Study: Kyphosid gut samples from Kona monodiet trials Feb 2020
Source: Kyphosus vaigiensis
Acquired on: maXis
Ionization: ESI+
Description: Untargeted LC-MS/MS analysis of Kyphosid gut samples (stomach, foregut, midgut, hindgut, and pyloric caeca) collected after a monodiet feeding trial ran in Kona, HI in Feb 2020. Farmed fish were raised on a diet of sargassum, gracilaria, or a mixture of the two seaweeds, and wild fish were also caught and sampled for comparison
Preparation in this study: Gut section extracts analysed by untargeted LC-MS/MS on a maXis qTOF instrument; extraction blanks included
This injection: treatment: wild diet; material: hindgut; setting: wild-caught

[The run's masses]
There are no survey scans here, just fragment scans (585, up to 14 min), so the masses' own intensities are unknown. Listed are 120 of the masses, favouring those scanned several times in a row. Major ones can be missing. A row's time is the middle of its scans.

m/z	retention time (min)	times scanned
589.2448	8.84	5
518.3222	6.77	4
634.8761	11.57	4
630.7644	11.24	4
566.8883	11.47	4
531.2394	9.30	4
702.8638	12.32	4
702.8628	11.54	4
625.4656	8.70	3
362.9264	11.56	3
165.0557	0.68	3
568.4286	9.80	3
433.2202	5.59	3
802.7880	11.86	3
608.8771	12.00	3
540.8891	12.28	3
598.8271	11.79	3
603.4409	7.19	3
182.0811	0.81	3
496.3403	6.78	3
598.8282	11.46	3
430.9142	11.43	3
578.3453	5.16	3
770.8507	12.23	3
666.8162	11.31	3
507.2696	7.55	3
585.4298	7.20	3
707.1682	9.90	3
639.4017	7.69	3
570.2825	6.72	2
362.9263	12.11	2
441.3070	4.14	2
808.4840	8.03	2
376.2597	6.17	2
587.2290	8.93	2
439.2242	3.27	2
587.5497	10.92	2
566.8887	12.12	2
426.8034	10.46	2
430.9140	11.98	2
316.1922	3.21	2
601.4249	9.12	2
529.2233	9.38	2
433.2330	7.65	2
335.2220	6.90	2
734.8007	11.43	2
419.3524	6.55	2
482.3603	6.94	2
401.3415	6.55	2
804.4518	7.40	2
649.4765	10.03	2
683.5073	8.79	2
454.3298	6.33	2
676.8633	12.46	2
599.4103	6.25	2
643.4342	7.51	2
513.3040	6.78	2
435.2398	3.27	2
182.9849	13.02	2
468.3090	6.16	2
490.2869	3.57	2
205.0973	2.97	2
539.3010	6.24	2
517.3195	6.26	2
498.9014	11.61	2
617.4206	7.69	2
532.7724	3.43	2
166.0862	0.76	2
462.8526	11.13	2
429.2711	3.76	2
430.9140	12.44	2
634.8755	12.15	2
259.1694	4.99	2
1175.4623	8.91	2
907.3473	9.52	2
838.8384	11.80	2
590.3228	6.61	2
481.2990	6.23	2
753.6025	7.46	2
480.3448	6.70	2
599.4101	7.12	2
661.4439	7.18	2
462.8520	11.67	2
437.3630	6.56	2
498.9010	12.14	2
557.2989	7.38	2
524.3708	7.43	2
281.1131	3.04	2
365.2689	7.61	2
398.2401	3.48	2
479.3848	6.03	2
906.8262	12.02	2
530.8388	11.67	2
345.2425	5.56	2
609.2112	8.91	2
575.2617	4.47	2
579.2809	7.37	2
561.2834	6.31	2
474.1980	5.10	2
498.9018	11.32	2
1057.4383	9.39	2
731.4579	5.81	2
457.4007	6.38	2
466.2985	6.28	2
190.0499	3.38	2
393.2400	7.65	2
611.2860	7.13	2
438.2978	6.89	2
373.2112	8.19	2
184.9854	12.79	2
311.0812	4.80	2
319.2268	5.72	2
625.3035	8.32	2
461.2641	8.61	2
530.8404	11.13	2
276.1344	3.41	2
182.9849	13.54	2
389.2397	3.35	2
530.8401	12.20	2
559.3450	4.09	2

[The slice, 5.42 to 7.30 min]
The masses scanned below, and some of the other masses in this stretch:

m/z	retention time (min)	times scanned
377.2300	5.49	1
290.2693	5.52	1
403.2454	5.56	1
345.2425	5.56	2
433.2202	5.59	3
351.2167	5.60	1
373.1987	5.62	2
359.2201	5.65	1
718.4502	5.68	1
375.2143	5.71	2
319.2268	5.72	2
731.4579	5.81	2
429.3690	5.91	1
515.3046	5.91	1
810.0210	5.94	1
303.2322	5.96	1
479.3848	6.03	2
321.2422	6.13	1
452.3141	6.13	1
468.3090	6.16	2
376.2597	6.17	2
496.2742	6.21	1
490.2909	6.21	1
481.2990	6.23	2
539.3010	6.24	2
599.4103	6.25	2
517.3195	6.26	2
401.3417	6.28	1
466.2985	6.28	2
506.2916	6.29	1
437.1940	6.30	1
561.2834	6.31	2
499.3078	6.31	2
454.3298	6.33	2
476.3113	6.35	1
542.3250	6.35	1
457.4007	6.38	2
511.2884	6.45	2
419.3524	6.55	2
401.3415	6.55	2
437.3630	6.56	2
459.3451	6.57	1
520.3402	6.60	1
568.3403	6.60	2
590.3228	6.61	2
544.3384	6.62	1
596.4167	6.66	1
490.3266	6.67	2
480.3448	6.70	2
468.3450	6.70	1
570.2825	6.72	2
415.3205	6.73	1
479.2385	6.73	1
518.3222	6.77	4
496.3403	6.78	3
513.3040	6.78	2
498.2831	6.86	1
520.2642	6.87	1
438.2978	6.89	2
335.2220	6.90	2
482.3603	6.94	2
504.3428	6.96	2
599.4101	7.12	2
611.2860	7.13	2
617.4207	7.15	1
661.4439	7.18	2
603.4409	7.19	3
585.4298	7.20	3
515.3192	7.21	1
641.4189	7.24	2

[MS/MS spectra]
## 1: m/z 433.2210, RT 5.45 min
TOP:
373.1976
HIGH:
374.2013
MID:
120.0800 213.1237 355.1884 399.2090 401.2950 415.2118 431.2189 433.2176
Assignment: The ion is C22H34NaO7+. This scan alone may not settle the call.

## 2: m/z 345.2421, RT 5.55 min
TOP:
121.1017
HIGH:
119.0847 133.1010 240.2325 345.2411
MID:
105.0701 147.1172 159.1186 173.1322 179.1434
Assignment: The ion is C22H33O3+. Estimated probability 0.99.
Peak assignments:
- 105.0701 C8H9+
- 119.0847 C9H11+
- 121.1017 C9H13+
- 133.1010 C10H13+
- 147.1172 C11H15+
- 173.1322 C13H17+
- 179.1434 C12H19O+
- 345.2411 C22H33O3+ precursor

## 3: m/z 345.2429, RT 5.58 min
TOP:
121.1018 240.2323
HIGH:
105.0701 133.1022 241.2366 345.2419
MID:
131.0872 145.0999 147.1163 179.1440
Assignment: The ion is C22H33O3+. Estimated probability 0.99.
Peak assignments:
- 105.0701 C8H9+
- 121.1018 C9H13+
- 133.1022 C10H13+
- 147.1163 C11H15+
- 179.1440 C12H19O+
- 345.2419 C22H33O3+ precursor

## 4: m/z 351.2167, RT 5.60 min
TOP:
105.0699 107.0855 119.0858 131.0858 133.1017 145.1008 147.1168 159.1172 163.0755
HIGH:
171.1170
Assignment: C20H31O5+; most likely C20H30O5 as [M+H]+. No structure assigned. Estimated probability 0.91.
Peak assignments:
- 105.0699 C8H9+
- 107.0855 C8H11+
- 119.0858 C9H11+
- 131.0858 C10H11+
- 133.1017 C10H13+
- 145.1008 C11H13+
- 147.1168 C11H15+
- 159.1172 C12H15+
- 163.0755 C10H11O2+
- 171.1170 C13H15+

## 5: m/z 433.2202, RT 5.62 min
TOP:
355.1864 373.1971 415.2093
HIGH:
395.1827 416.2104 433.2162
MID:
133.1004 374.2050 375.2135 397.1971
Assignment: C22H34NaO7+; most likely C22H34O7 as [M+Na]+. No structure assigned.

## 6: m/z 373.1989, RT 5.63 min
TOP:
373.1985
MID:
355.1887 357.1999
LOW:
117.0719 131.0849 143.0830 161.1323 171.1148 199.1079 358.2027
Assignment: Comes out with scan 4, and together they fit one molecule, C20H30O5, as [M+H]+ there and [M+Na]+ here. That would make the ion C20H30NaO5+.
Peak assignments:
- 131.0849 C10H11+
- 161.1323 C12H17+
- 355.1887 C20H28NaO4+
- 373.1985 C20H30NaO5+ precursor

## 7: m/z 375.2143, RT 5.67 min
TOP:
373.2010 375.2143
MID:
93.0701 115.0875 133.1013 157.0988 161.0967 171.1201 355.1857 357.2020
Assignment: The ion is C20H32NaO5+. This scan alone may not settle the call.

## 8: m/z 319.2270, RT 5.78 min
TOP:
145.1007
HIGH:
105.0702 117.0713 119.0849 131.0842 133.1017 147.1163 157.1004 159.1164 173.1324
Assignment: C20H31O3+; most likely C20H30O3 as [M+H]+. No structure assigned. Estimated probability 0.81.
Peak assignments:
- 105.0702 C8H9+
- 119.0849 C9H11+
- 133.1017 C10H13+
- 145.1007 C11H13+
- 147.1163 C11H15+
- 157.1004 C12H13+
- 159.1164 C12H15+
- 173.1324 C13H17+

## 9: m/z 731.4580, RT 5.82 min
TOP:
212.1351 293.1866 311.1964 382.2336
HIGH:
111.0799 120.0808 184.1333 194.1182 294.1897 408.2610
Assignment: Small ions: 120.0808 C8H10N+.

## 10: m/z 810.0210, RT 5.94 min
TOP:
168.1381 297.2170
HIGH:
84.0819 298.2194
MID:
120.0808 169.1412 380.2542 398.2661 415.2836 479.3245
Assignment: Small ions: 168.1381 C10H18NO+, 120.0808 C8H10N+.

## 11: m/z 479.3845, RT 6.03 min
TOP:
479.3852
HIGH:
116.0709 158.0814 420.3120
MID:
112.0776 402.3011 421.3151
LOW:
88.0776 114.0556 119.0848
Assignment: Best ion formula, uncertain: C28H51N2O4+. This scan alone may not settle the call. Estimated probability 0.86.
Peak assignments:
- 114.0556 C5H8NO2+
- 116.0709 C5H10NO2+
- 119.0848 C9H11+
- 158.0814 C7H12NO3+
- 402.3011 C25H40NO3+
- 420.3120 C25H42NO4+
- 479.3852 C28H51N2O4+ precursor

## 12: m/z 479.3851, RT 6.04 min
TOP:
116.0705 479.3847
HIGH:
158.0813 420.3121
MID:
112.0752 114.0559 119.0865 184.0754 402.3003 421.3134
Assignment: Best ion formula, uncertain: C28H51N2O4+. Estimated probability 0.88.
Peak assignments:
- 112.0752 C6H10NO+
- 114.0559 C5H8NO2+
- 116.0705 C5H10NO2+
- 119.0865 C9H11+
- 158.0813 C7H12NO3+
- 184.0754 C12H10NO+
- 402.3003 C25H40NO3+
- 420.3121 C25H42NO4+
- 479.3847 C28H51N2O4+ precursor

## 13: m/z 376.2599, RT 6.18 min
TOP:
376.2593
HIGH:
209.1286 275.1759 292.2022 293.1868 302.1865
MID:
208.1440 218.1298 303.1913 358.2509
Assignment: [M+H]+ of C21H33N3O3; best candidate, uncertain: CC(C)(C)C(=O)Nc1cc(NC(=O)C(C)(C)C)cc(NC(=O)C(C)(C)C)c1. Estimated probability 0.70. Likely class: Benzene and substituted derivatives.
Chance of each structure for C21H33N3O3 [M+H]+:
- CC(C)(C)C(=O)Nc1cc(NC(=O)C(C)(C)C)cc(NC(=O)C(C)(C)C)c1: 0.70
- something else: 0.30
Peak assignments:
- 208.1440 C11H18N3O+
- 209.1286 C11H17N2O2+
- 218.1298 C12H16N3O+
- 275.1759 C16H23N2O2+
- 292.2022 C16H26N3O2+
- 293.1868 C16H25N2O3+
- 302.1865 C17H24N3O2+
- 376.2593 C21H34N3O3+ precursor

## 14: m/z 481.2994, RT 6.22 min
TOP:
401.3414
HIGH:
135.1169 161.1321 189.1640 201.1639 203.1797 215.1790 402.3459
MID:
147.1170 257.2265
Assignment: C27H45O5S+; most likely C27H48O7S as [M+H-2H2O]+. No structure assigned. Estimated probability 0.82. Likely class: Steroids and steroid derivatives.
Peak assignments:
- 135.1169 C10H15+
- 147.1170 C11H15+
- 161.1321 C12H17+
- 189.1640 C14H21+
- 201.1639 C15H21+
- 203.1797 C15H23+
- 215.1790 C16H23+
- 257.2265 C19H29+
- 401.3414 C27H45O2+

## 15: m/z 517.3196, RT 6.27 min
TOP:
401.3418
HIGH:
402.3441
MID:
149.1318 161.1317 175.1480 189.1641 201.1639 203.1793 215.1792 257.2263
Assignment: Appears at about the same time as scan 14, and the two masses fit one molecule, C27H48O7S, as [M+H-2H2O]+ there and [M+H]+ here. So this ion is probably C27H49O7S+.

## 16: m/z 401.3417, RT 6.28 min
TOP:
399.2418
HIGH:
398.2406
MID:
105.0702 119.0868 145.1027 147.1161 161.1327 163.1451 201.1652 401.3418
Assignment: Best ion formula, uncertain: C27H45O2+. Much of the strong signal is not assigned to this ion.

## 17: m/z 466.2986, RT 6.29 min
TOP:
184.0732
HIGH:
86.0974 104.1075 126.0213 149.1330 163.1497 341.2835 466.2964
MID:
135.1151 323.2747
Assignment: Small ions: 149.1330 C11H17+, 104.1075 C5H14NO+.

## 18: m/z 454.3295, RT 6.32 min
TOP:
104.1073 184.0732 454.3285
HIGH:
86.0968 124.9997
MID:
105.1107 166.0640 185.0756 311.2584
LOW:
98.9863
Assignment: Likely the lipid LPC O-14:0 (C22H48NO6P, [M+H]+). Estimated probability 0.80.
Peak assignments:
- 86.0968 C5H12N+
- 104.1073 C5H14NO+
- 124.9997 C2H6O4P+
- 184.0732 C5H15NO4P+
- 311.2584 C19H35O3+
- 454.3285 C22H49NO6P+ precursor

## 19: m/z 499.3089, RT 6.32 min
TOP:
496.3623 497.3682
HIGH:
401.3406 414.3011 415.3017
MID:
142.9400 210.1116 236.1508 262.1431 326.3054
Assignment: The ion is C27H47O6S+. This scan alone may not settle the call. Much of the strong signal is not assigned to this ion.

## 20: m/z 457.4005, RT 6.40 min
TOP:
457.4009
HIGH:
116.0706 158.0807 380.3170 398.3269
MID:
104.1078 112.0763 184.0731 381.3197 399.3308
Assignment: Precursor loses C3H9N to 398.3269. Small ions: 116.0706 C5H10NO2+, 112.0763 C6H10NO+.

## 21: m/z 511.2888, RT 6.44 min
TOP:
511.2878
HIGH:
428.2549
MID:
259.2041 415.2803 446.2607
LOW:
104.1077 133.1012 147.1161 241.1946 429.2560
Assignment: Small ions: 133.1012 C10H13+.

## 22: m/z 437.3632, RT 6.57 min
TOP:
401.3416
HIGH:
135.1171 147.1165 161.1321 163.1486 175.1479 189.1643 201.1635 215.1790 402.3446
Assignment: [M+H]+ of C27H48O4; a weak lead is CC(CCCC(CO)CO)C1CCC2C3C(O)CC4CC(O)CCC4(C)C3CCC12C or something close to it. Estimated probability 0.52. Likely class: Steroids and steroid derivatives.
Chance of each structure for C27H48O4 [M+H]+:
- CC(CCCC(CO)CO)C1CCC2C3C(O)CC4CC(O)CCC4(C)C3CCC12C: 0.26
- something else: 0.74
Peak assignments:
- 135.1171 C10H15+
- 147.1165 C11H15+
- 161.1321 C12H17+
- 163.1486 C12H19+
- 175.1479 C13H19+
- 189.1643 C14H21+
- 201.1635 C15H21+
- 215.1790 C16H23+
- 401.3416 C27H45O2+

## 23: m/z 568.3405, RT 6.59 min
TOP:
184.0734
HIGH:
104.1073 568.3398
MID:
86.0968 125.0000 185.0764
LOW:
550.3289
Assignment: Level 3: LPC 22:6 | C30H50NO7P | [M+H]+.
Peak assignments:
- 86.0968 C5H12N+
- 104.1073 C5H14NO+
- 125.0000 C2H6O4P+
- 184.0734 C5H15NO4P+
- 568.3398 C30H51NO7P+ precursor

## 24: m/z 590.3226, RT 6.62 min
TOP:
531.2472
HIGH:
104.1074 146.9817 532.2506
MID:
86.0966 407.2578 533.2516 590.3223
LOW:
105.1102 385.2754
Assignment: Elutes with scan 23, and the two masses fit one molecule, C30H50NO7P, as [M+H]+ there and [M+Na]+ here. Tentatively the lipid LPC 22:6 (C30H50NO7P, [M+Na]+). Estimated probability 0.63.
Peak assignments:
- 86.0966 C5H12N+
- 104.1074 C5H14NO+
- 146.9817 C2H5NaO4P+
- 407.2578 C27H35O3+
- 531.2472 C27H41NaO7P+
- 590.3223 C30H50NNaO7P+ precursor

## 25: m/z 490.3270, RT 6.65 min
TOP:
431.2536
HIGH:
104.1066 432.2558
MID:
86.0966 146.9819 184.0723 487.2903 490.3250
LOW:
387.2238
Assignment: Tentatively the lipid LPC O-15:0 (C23H50NO6P, [M+Na]+). Estimated probability 0.69.
Peak assignments:
- 86.0966 C5H12N+
- 104.1066 C5H14NO+
- 146.9819 C2H5NaO4P+
- 431.2536 C20H41NaO6P+
- 490.3250 C23H50NNaO6P+ precursor

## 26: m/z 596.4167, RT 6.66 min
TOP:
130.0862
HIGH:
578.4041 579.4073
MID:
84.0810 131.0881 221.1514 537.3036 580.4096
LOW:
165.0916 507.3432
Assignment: Best ion formula, uncertain: C33H58NO8+. Estimated probability 0.54.
Peak assignments:
- 84.0810 C5H10N+
- 130.0862 C6H12NO2+
- 578.4041 C33H56NO7+

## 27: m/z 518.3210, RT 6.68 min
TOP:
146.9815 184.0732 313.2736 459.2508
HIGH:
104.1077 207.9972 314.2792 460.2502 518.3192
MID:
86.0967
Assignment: Tentatively the lipid LPC 16:0 (C24H50NO7P, [M+Na]+). Estimated probability 0.69.
Peak assignments:
- 86.0967 C5H12N+
- 104.1077 C5H14NO+
- 146.9815 C2H5NaO4P+
- 313.2736 C19H37O3+
- 518.3192 C24H50NNaO7P+ precursor

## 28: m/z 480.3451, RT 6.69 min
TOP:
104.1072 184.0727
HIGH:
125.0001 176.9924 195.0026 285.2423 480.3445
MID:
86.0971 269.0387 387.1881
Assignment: C24H51NO6P+; most likely C24H50NO6P as [M+H]+. No structure assigned. Estimated probability 0.97. Likely class: Glycerophospholipids.
Peak assignments:
- 86.0971 C5H12N+
- 104.1072 C5H14NO+
- 125.0001 C2H6O4P+
- 184.0727 C5H15NO4P+
- 285.2423 C17H33O3+
- 480.3445 C24H51NO6P+ precursor

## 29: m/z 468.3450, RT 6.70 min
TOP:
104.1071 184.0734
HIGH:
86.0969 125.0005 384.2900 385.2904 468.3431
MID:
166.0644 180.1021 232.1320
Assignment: Appears at about the same time as scan 25, and the two masses fit one molecule, C23H50NO6P, as [M+Na]+ there and [M+H]+ here. Likely the lipid LPC O-15:0 (C23H50NO6P, [M+H]+). Estimated probability 0.76.
Peak assignments:
- 86.0969 C5H12N+
- 104.1071 C5H14NO+
- 125.0005 C2H6O4P+
- 180.1021 C10H14NO2+
- 184.0734 C5H15NO4P+
- 468.3431 C23H51NO6P+ precursor

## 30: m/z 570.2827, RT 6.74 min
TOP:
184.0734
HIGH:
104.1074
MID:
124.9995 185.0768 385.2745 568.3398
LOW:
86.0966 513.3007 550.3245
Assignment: C28H45NO9P+; most likely C28H44NO9P as [M+H]+. No structure assigned. Estimated probability 0.83. Likely class: Glycerophospholipids.
Peak assignments:
- 104.1074 C5H14NO+
- 124.9995 C2H6O4P+
- 184.0734 C5H15NO4P+
- 385.2745 C25H37O3+

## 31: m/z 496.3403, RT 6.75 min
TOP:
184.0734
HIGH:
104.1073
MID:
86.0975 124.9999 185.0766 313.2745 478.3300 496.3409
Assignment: Elutes with scan 27, and the two masses fit one molecule, C24H50NO7P, as [M+Na]+ there and [M+H]+ here. Lipid: LPC 16:0 (C24H50NO7P, [M+H]+).
Peak assignments:
- 86.0975 C5H12N+
- 104.1073 C5H14NO+
- 124.9999 C2H6O4P+
- 184.0734 C5H15NO4P+
- 313.2745 C19H37O3+
- 478.3300 C24H49NO6P+
- 496.3409 C24H51NO7P+ precursor

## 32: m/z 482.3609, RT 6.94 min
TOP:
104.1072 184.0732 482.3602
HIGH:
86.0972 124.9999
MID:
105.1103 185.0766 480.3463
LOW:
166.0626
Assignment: LPC O-16:0, C24H52NO6P, [M+H]+ (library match). Belongs to ether lysophosphatidylcholine.
Peak assignments:
- 86.0972 C5H12N+
- 104.1072 C5H14NO+
- 124.9999 C2H6O4P+
- 166.0626 C5H13NO3P+
- 184.0732 C5H15NO4P+
- 482.3602 C24H53NO6P+ precursor

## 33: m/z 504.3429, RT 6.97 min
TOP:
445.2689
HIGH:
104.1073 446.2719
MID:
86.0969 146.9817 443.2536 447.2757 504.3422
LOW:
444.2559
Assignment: Elutes with scan 32, and together they fit one molecule, C24H52NO6P, as [M+H]+ there and [M+Na]+ here. Tentatively the lipid LPC O-16:0 (C24H52NO6P, [M+Na]+). Estimated probability 0.62.
Peak assignments:
- 86.0969 C5H12N+
- 104.1073 C5H14NO+
- 146.9817 C2H5NaO4P+
- 445.2689 C21H43NaO6P+
- 504.3422 C24H52NNaO6P+ precursor

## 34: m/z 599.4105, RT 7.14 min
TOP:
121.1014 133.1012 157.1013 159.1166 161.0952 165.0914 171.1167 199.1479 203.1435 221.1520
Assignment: The ion is C40H55O4+. Estimated probability 0.96. Likely class: Prenol lipids.
Peak assignments:
- 121.1014 C9H13+
- 133.1012 C10H13+
- 157.1013 C12H13+
- 159.1166 C12H15+
- 165.0914 C10H13O2+
- 171.1167 C13H15+
- 199.1479 C15H19+
- 203.1435 C14H19O+

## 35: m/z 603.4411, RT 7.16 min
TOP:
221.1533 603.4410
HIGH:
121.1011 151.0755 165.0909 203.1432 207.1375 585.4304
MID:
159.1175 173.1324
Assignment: Best ion formula, uncertain: C40H59O4+. Estimated probability 0.89. Likely class: Prenol lipids.
Peak assignments:
- 121.1011 C9H13+
- 151.0755 C9H11O2+
- 159.1175 C12H15+
- 165.0909 C10H13O2+
- 173.1324 C13H17+
- 203.1432 C14H19O+
- 207.1375 C13H19O2+
- 221.1533 C14H21O2+
- 585.4304 C40H57O3+
- 603.4410 C40H59O4+ precursor

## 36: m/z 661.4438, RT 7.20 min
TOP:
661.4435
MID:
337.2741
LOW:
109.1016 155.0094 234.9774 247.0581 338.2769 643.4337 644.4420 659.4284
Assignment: Best ion formula, uncertain: C40H62NaO6+. This scan alone may not settle the call. Estimated probability 0.64.
Peak assignments:
- 109.1016 C8H13+
- 247.0581 C11H12NaO5+
- 337.2741 C21H37O3+
- 643.4337 C40H60NaO5+
- 661.4435 C40H62NaO6+ precursor

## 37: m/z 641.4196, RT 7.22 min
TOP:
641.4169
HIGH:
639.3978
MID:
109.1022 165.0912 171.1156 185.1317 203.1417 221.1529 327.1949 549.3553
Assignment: Best ion formula, uncertain: C40H58NaO5+. Another ion of the same compound would help confirm this. Estimated probability 0.62.
Peak assignments:
- 109.1022 C8H13+
- 165.0912 C10H13O2+
- 203.1417 C12H20NaO+
- 221.1529 C14H21O2+
- 327.1949 C21H27O3+
- 549.3553 C33H50NaO5+
- 641.4169 C40H58NaO5+ precursor

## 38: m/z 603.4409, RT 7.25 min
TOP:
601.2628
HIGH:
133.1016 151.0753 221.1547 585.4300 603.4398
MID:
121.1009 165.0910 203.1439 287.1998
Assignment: Best ion formula, uncertain: C40H59O4+. Estimated probability 0.89. Likely class: Prenol lipids.
Peak assignments:
- 121.1009 C9H13+
- 133.1016 C10H13+
- 151.0753 C9H11O2+
- 165.0910 C10H13O2+
- 203.1439 C14H19O+
- 221.1547 C14H21O2+
- 585.4300 C40H57O3+
- 603.4398 C40H59O4+ precursor

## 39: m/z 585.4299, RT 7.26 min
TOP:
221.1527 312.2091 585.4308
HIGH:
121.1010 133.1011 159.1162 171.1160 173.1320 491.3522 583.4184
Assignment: C40H57O3+; most likely C40H56O3 as [M+H]+. No structure assigned. Estimated probability 0.84. Likely class: Prenol lipids.
Chance of each structure for C40H56O3 [M+H]+:
- Antheraxanthin, CC(C=CC=C(C)C=CC1=C(C)CC(O)CC1(C)C)=CC=CC=C(C)C=CC=C(C)C=CC12OC1(C)CC(O)CC2(C)C: 0.16
- capsanthin, CC(C=CC=C(C)C=CC(=O)C1(C)CC(O)CC1(C)C)=CC=CC=C(C)C=CC=C(C)C=CC1=C(C)CC(O)CC1(C)C: 0.08
- something else: 0.76
Peak assignments:
- 121.1010 C9H13+
- 133.1011 C10H13+
- 159.1162 C12H15+
- 173.1320 C13H17+
- 312.2091 C21H28O2+•
- 491.3522 C33H47O3+
- 585.4308 C40H57O3+ precursor

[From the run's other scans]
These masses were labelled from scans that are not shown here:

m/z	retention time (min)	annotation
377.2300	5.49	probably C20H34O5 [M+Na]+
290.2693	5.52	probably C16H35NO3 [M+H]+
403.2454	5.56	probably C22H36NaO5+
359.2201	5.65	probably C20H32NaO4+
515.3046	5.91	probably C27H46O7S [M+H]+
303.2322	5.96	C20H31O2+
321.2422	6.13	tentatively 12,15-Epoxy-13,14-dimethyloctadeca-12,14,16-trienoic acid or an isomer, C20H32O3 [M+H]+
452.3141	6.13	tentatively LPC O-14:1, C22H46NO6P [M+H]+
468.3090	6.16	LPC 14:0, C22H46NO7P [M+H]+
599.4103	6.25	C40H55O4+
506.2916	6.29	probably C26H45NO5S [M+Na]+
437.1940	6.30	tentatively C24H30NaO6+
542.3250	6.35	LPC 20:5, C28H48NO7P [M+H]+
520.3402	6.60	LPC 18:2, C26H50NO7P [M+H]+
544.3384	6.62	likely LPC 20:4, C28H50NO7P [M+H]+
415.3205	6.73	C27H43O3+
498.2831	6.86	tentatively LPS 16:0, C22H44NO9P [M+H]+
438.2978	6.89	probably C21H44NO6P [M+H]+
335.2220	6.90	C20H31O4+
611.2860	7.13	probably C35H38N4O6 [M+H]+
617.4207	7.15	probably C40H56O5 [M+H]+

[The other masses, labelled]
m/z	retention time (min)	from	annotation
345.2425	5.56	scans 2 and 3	C22H33O3+
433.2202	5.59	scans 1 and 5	probably C22H34O7 [M+Na]+
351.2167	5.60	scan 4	probably C20H30O5 [M+H]+
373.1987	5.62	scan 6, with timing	probably [M+Na]+ of the molecule that gives 351.2167 (C20H30O5)
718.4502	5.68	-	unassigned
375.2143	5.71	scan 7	probably C20H32NaO5+
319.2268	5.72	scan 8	probably C20H30O3 [M+H]+
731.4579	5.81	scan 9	unassigned
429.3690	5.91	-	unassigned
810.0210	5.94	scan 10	unassigned
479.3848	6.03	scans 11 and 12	tentatively C28H51N2O4+
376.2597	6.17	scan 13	tentatively CC(C)(C)C(=O)Nc1cc(NC(=O)C(C)(C)C)cc(NC(=O)C(C)(C)C)c1, C21H33N3O3 [M+H]+, usually a lab contaminant
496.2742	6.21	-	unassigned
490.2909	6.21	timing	probably [M+Na]+ of the molecule that gives 468.3090 (LPC 14:0)
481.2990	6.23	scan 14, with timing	probably [M+H-2H2O]+ of the molecule that gives 517.3195 (C27H48O7S)
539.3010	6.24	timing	probably [M+Na]+ of the molecule that gives 517.3195 (C27H48O7S)
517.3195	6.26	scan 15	probably C27H48O7S [M+H]+
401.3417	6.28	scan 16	tentatively C27H45O2+ (the spectrum may be mixed)
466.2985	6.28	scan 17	unassigned
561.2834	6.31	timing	probably [M+2Na-H]+ of the molecule that gives 517.3195 (C27H48O7S)
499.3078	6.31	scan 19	probably C27H47O6S+ (the spectrum may be mixed)
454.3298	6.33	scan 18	likely LPC O-14:0, C22H48NO6P [M+H]+
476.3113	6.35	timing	probably [M+Na]+ of the molecule that gives 454.3298 (likely LPC O-14:0)
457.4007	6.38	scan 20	unassigned
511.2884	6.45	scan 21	unassigned
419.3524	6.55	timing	probably [M+H-H2O]+ of the molecule that gives 437.3630 (C27H48O4)
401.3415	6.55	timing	probably [M+H-2H2O]+ of the molecule that gives 437.3630 (C27H48O4)
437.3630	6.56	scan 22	tentatively CC(CCCC(CO)CO)C1CCC2C3C(O)CC4CC(O)CCC4(C)C3CCC12C or an isomer, C27H48O4 [M+H]+
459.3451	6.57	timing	probably [M+Na]+ of the molecule that gives 437.3630 (C27H48O4)
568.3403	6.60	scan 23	LPC 22:6, C30H50NO7P [M+H]+
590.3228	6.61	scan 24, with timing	probably [M+Na]+ of the molecule that gives 568.3403 (LPC 22:6)
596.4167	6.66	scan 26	tentatively C33H58NO8+
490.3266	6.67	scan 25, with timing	probably [M+Na]+ of the molecule that gives 468.3450 (likely LPC O-15:0)
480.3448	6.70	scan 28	probably C24H50NO6P [M+H]+
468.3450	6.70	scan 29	likely LPC O-15:0, C23H50NO6P [M+H]+
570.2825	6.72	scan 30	probably C28H44NO9P [M+H]+
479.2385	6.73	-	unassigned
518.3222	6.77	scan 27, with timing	probably [M+Na]+ of the molecule that gives 496.3403 (LPC 16:0)
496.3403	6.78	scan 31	LPC 16:0, C24H50NO7P [M+H]+
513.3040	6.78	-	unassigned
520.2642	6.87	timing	probably [M+Na]+ of the molecule that gives 498.2831 (tentatively LPS 16:0)
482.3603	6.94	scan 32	putatively LPC O-16:0, C24H52NO6P [M+H]+
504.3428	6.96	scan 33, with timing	probably [M+Na]+ of the molecule that gives 482.3603 (putatively LPC O-16:0)
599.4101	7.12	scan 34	C40H55O4+
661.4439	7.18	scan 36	tentatively C40H62NaO6+
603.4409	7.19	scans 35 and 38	tentatively C40H59O4+
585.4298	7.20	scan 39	probably C40H56O3 [M+H]+
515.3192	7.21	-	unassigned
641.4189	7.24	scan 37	tentatively C40H58NaO5+

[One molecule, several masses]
- At 5.60 min, 2 masses probably come from one molecule, C20H30O5: 351.2167 [M+H]+ and 373.1987 [M+Na]+.
- At 6.16 min, 2 masses probably come from one molecule, LPC 14:0 (C22H46NO7P): 468.3090 [M+H]+ and 490.2909 [M+Na]+.
- At 6.26 min, 4 masses probably come from one molecule, C27H48O7S: 517.3195 [M+H]+, 539.3010 [M+Na]+, 481.2990 [M+H-2H2O]+ and 561.2834 [M+2Na-H]+.
- At 6.33 min, 2 masses probably come from one molecule, likely LPC O-14:0 (C22H48NO6P): 454.3298 [M+H]+ and 476.3113 [M+Na]+.
- At 6.56 min, 4 masses probably come from one molecule, tentatively CC(CCCC(CO)CO)C1CCC2C3C(O)CC4CC(O)CCC4(C)C3CCC12C or an isomer (C27H48O4): 437.3630 [M+H]+, 459.3451 [M+Na]+, 419.3524 [M+H-H2O]+ and 401.3415 [M+H-2H2O]+.
- At 6.60 min, 2 masses probably come from one molecule, LPC 22:6 (C30H50NO7P): 568.3403 [M+H]+ and 590.3228 [M+Na]+.
- At 6.70 min, 2 masses probably come from one molecule, likely LPC O-15:0 (C23H50NO6P): 468.3450 [M+H]+ and 490.3266 [M+Na]+.
- At 6.78 min, 2 masses probably come from one molecule, LPC 16:0 (C24H50NO7P): 496.3403 [M+H]+ and 518.3222 [M+Na]+.
- At 6.86 min, 2 masses probably come from one molecule, tentatively LPS 16:0 (C22H44NO9P): 498.2831 [M+H]+ and 520.2642 [M+Na]+.
- At 6.94 min, 2 masses probably come from one molecule, putatively LPC O-16:0 (C24H52NO6P): 482.3603 [M+H]+ and 504.3428 [M+Na]+.